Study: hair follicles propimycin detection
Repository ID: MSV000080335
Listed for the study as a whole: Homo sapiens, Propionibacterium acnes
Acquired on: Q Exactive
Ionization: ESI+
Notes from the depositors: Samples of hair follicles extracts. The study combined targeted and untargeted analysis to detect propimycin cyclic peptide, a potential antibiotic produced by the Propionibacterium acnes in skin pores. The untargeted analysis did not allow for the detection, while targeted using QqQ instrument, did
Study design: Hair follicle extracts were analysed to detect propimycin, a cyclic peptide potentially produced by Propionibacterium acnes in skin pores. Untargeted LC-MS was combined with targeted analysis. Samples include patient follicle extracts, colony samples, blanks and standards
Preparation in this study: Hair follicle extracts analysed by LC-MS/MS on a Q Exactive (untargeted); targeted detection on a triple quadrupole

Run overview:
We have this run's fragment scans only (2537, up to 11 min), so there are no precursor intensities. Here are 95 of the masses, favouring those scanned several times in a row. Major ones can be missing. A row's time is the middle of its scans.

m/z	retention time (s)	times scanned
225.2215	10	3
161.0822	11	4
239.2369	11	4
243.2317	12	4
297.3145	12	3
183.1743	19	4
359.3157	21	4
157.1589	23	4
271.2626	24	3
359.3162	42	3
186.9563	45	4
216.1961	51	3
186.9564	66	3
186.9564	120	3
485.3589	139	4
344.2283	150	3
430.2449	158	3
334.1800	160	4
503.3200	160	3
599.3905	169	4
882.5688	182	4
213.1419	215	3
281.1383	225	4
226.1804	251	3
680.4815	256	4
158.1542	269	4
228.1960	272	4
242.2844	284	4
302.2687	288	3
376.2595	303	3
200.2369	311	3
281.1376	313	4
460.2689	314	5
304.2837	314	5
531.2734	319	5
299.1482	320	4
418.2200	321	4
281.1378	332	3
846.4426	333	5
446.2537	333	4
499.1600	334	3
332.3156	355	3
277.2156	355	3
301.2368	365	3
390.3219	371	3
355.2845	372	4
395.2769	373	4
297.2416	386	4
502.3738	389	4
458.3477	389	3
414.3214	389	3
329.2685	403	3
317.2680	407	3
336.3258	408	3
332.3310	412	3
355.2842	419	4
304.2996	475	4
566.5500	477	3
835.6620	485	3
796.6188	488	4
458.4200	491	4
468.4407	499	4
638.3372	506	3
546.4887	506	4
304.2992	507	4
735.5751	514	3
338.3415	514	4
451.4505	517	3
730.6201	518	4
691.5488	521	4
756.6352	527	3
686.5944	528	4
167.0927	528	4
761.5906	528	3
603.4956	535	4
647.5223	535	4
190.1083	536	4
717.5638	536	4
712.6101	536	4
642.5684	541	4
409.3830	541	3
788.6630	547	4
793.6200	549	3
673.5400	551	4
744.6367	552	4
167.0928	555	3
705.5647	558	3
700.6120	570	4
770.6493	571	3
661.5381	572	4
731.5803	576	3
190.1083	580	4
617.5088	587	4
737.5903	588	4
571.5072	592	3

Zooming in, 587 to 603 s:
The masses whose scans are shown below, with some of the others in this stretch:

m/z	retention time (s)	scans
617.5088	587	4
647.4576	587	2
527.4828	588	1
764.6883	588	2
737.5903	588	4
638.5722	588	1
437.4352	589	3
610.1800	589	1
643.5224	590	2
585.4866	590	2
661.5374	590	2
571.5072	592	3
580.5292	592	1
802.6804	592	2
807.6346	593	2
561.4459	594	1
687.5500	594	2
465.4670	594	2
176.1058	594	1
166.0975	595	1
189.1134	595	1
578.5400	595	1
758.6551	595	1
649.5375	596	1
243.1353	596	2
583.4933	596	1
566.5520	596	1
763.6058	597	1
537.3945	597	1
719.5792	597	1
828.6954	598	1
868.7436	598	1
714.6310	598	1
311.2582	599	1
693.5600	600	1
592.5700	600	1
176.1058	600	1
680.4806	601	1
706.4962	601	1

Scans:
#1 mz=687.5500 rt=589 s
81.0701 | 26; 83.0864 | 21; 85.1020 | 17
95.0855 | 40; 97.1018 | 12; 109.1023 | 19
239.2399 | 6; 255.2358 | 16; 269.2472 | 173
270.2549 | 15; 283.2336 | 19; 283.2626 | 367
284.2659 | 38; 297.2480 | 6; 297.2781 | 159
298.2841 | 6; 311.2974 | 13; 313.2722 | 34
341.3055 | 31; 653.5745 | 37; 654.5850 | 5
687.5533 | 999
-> Low-mass fragments fit 95.0855 C7H11+, 83.0864 C6H11+, 81.0701 C6H9+.

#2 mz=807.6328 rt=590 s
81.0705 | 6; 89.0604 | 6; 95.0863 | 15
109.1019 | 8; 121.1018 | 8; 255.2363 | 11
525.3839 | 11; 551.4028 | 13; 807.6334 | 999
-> Best ion formula, uncertain: C46H88NaO9+. Another ion of the same compound would help confirm this.
Annotated peaks: 81.0705 = C6H9+; 95.0863 = C7H11+; 109.1019 = C8H13+; 807.6334 = C46H88NaO9+ (precursor)

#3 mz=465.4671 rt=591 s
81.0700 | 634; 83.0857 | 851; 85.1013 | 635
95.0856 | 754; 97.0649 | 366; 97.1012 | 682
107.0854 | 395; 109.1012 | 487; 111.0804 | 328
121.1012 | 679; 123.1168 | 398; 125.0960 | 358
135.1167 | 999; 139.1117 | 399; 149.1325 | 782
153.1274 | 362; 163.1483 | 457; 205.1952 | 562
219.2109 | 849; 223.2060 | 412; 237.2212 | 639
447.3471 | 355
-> Formula candidates: C31H61O2+ 0.84. If C31H61O2+: peaks explained: 237.2212 C16H29O+, 223.2060 C15H27O+, 219.2109 C16H27+, 205.1952 C15H25+, 163.1483 C12H19+, 153.1274 C10H17O+, 149.1325 C11H17+, 139.1117 C9H15O+, 125.0960 C8H13O+, 111.0804 C7H11O+, 109.1012 C8H13+, 107.0854 C8H11+, 97.1012 C7H13+, 97.0649 C6H9O+, 95.0856 C7H11+, 85.1013 C6H13+, 83.0857 C6H11+, 81.0700 C6H9+.

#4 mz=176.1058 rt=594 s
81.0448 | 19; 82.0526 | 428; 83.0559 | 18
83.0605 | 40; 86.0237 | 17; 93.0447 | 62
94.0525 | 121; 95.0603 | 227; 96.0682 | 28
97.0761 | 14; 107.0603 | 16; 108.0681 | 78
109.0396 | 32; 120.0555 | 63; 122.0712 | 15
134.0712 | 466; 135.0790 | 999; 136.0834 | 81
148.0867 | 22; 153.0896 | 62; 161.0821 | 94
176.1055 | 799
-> Best ion formula, uncertain: C11H14NO+. The call may need more than this one scan.

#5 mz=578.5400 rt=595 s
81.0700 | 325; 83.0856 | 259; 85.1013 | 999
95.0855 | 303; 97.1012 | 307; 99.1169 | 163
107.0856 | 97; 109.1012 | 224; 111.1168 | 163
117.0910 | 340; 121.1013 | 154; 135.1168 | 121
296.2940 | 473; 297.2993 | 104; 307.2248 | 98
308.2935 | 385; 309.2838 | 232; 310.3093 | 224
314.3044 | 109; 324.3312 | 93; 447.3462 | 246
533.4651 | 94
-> Low-mass fragments fit 111.1168 C8H15+, 109.1012 C8H13+, 107.0856 C8H11+, 99.1169 C7H15+, 97.1012 C7H13+, 95.0855 C7H11+, 85.1013 C6H13+, 83.0856 C6H11+, 81.0700 C6H9+.

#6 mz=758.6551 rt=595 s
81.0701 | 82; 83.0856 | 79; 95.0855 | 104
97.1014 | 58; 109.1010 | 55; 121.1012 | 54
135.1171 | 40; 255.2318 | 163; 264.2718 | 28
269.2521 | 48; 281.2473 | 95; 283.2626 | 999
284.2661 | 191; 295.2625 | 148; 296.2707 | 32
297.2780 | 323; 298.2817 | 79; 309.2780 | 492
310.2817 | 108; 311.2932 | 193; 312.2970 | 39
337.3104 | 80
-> Low-mass fragments fit 109.1010 C8H13+, 97.1014 C7H13+, 95.0855 C7H11+, 83.0856 C6H11+, 81.0701 C6H9+.

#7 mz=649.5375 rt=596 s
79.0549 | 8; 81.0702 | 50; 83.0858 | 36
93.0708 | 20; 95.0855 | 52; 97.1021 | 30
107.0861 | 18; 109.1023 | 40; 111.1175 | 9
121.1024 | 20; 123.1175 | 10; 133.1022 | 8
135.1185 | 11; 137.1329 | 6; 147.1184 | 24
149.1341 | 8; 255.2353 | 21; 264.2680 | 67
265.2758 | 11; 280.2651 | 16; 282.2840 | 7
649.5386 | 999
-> Low-mass fragments fit 137.1329 C10H17+, 111.1175 C8H15+, 107.0861 C8H11+, 95.0855 C7H11+, 93.0708 C7H9+, 83.0858 C6H11+, 81.0702 C6H9+, 79.0549 C6H7+.

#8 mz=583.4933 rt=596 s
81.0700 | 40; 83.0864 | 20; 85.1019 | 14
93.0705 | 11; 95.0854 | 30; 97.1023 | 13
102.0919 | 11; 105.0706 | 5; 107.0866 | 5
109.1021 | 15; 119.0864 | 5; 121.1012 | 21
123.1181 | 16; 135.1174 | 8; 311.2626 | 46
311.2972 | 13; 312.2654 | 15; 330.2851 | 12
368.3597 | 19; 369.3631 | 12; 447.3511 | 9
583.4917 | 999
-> Low-mass fragments fit 119.0864 C9H11+, 105.0706 C8H9+, 102.0919 C5H12NO+, 95.0854 C7H11+, 93.0705 C7H9+, 85.1019 C6H13+, 83.0864 C6H11+, 81.0700 C6H9+.

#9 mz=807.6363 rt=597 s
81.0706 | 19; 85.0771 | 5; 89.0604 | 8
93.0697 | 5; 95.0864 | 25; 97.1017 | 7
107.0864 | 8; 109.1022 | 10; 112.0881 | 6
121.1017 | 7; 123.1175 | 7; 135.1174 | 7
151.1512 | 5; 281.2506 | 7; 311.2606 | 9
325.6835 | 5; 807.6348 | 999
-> Best ion formula, uncertain: C46H88NaO9+. Another ion of the same compound would help confirm this.
Annotated peaks: 81.0706 = C6H9+; 93.0697 = C7H9+; 95.0864 = C7H11+; 97.1017 = C7H13+; 107.0864 = C8H11+; 807.6348 = C46H88NaO9+ (precursor)

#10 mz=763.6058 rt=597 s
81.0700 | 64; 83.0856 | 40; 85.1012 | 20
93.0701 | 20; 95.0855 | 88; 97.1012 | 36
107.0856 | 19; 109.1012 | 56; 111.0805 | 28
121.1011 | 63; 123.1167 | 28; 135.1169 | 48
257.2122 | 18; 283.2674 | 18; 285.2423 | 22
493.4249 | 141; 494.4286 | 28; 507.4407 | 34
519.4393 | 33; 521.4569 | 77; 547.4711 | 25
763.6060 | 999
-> Low-mass fragments fit 109.1012 C8H13+, 107.0856 C8H11+, 97.1012 C7H13+, 95.0855 C7H11+, 93.0701 C7H9+, 85.1012 C6H13+, 83.0856 C6H11+, 81.0700 C6H9+.

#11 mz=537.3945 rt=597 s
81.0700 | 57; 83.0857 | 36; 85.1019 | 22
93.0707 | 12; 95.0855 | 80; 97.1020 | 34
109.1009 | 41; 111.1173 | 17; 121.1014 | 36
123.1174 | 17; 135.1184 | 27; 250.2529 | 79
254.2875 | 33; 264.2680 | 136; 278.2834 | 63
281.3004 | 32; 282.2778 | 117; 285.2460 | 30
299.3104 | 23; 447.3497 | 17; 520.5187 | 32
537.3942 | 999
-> Low-mass fragments fit 111.1173 C8H15+, 109.1009 C8H13+, 97.1020 C7H13+, 95.0855 C7H11+, 93.0707 C7H9+, 85.1019 C6H13+, 83.0857 C6H11+, 81.0700 C6H9+.

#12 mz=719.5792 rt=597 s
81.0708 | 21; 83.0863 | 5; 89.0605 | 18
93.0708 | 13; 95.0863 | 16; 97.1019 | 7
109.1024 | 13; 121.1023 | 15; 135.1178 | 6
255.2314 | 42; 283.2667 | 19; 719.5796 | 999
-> Low-mass fragments fit 97.1019 C7H13+, 95.0863 C7H11+, 93.0708 C7H9+, 89.0605 C4H9O2+, 83.0863 C6H11+, 81.0708 C6H9+. Often a marker: 89.0605 (polyethylene glycol unit); isomers are possible.

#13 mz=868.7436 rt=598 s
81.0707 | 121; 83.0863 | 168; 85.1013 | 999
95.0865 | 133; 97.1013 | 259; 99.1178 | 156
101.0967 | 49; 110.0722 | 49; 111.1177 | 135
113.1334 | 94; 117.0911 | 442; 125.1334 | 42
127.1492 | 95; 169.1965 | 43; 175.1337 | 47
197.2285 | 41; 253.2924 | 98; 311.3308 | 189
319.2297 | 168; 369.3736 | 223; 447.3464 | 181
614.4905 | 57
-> Best ion formula, uncertain: C48H102NO11+.
Chance of each structure for C48H98O11 [M+NH4]+: CCCCCCCCCCCCCCCCCCOCC(C)OCC(C)OCC(C)OCC(C)OCC(C)OCC(C)OCC(C)OCC(C)OCC(C)OCC(C)O (in silico), p=0.18; other, p=0.82
Annotated peaks: 81.0707 = C6H9+; 83.0863 = C6H11+; 85.1013 = C6H13+; 95.0865 = C7H11+; 97.1013 = C7H13+; 99.1178 = C7H15+; 101.0967 = C6H13O+; 111.1177 = C8H15+; 113.1334 = C8H17+; 117.0911 = C6H13O2+; 125.1334 = C9H17+; 175.1337 = C9H19O3+; 311.3308 = C21H43O+; 319.2297 = C23H29N+•; 369.3736 = C24H49O2+; 447.3464 = C28H47O4+

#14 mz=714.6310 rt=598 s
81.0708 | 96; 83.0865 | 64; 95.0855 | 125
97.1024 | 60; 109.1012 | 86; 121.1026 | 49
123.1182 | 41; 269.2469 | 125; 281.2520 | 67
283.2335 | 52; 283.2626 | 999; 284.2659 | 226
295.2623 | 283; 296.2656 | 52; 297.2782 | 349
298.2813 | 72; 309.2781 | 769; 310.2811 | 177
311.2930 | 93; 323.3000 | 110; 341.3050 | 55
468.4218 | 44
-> Low-mass fragments fit 109.1012 C8H13+, 95.0855 C7H11+.

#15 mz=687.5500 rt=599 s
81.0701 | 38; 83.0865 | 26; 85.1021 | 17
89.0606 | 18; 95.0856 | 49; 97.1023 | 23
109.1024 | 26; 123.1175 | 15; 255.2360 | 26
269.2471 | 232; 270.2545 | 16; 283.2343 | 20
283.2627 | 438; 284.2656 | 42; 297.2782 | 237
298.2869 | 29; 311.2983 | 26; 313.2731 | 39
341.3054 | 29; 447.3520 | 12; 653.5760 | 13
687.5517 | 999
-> Low-mass fragments fit 95.0856 C7H11+, 81.0701 C6H9+. Formula candidates: C38H75N2O8+ 0.13.

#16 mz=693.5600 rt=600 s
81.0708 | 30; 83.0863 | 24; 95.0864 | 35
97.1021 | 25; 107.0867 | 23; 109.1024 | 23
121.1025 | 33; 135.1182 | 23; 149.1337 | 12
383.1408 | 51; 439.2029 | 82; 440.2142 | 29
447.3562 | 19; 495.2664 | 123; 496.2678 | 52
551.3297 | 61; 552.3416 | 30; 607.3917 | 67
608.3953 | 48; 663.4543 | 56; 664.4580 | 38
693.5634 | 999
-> Low-mass fragments fit 97.1021 C7H13+, 95.0864 C7H11+, 83.0863 C6H11+, 81.0708 C6H9+.

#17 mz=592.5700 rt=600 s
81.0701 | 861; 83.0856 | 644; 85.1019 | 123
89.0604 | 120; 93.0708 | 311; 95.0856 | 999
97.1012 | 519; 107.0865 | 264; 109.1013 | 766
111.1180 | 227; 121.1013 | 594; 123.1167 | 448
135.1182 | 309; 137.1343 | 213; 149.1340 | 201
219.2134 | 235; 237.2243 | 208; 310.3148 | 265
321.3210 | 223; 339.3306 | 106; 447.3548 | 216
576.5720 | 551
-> Low-mass fragments fit 109.1013 C8H13+, 107.0865 C8H11+, 97.1012 C7H13+, 95.0856 C7H11+, 89.0604 C4H9O2+, 85.1019 C6H13+, 83.0856 C6H11+, 81.0701 C6H9+.

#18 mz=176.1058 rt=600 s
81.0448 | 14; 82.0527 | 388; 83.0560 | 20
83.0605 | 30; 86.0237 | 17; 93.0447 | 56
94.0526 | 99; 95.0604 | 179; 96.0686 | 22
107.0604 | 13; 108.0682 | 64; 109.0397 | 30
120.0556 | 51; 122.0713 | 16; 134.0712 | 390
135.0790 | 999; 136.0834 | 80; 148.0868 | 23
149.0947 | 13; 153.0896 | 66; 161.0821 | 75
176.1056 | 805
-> Best ion formula, uncertain: C11H14NO+. The call may need more than this one scan.

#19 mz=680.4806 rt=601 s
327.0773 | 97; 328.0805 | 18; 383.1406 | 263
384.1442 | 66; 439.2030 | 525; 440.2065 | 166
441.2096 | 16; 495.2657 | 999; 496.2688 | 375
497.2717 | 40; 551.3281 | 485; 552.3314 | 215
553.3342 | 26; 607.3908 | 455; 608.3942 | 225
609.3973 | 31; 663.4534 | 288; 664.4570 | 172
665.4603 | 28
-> Likely Tris(2,4-di-tert-butylphenyl)phosphate, CC(C)(C)c1ccc(OP(=O)(Oc2ccc(C(C)(C)C)cc2C(C)(C)C)Oc2ccc(C(C)(C)C)cc2C(C)(C)C)c(C(C)(C)C)c1 (C42H63O4P, [M+NH4]+).
Chance of each structure for C42H63O4P [M+NH4]+: Tris(2,4-di-tert-butylphenyl)phosphate, CC(C)(C)c1ccc(OP(=O)(Oc2ccc(C(C)(C)C)cc2C(C)(C)C)Oc2ccc(C(C)(C)C)cc2C(C)(C)C)c(C(C)(C)C)c1, p=0.86; other, p=0.14
Annotated peaks: 327.0773 = C18H16O4P+; 383.1406 = C22H24O4P+; 439.2030 = C26H32O4P+; 495.2657 = C30H40O4P+; 551.3281 = C34H48O4P+; 607.3908 = C38H56O4P+ loss of C4H11N; 663.4534 = C42H64O4P+ loss of NH3

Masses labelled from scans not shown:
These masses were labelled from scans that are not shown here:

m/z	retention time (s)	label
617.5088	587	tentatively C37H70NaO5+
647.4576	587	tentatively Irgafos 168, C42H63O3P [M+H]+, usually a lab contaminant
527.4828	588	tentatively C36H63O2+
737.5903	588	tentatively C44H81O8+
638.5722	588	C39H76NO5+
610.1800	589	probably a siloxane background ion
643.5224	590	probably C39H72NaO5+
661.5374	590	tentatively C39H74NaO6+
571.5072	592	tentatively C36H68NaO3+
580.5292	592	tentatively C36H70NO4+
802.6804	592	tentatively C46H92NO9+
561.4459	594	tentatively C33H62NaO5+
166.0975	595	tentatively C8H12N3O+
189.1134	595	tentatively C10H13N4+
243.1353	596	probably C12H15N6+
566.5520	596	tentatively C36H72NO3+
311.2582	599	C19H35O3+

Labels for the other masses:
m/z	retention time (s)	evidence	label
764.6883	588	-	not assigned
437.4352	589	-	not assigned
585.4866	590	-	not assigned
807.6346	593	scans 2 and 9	tentatively C46H88NaO9+
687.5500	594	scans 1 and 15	not assigned
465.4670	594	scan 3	not assigned
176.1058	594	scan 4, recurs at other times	tentatively C11H14NO+ (perhaps background, or a peak's tail)
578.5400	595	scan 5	not assigned
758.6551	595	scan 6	not assigned
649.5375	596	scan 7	not assigned
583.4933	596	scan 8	not assigned
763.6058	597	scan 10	not assigned
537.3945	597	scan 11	not assigned
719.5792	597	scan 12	not assigned
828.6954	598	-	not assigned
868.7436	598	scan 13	tentatively C48H102NO11+
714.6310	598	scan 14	not assigned
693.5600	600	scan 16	not assigned
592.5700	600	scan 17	not assigned
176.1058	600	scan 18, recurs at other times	tentatively C11H14NO+ (perhaps background, or a peak's tail)
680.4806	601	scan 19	likely Tris(2,4-di-tert-butylphenyl)phosphate, C42H63O4P [M+NH4]+, usually a lab contaminant
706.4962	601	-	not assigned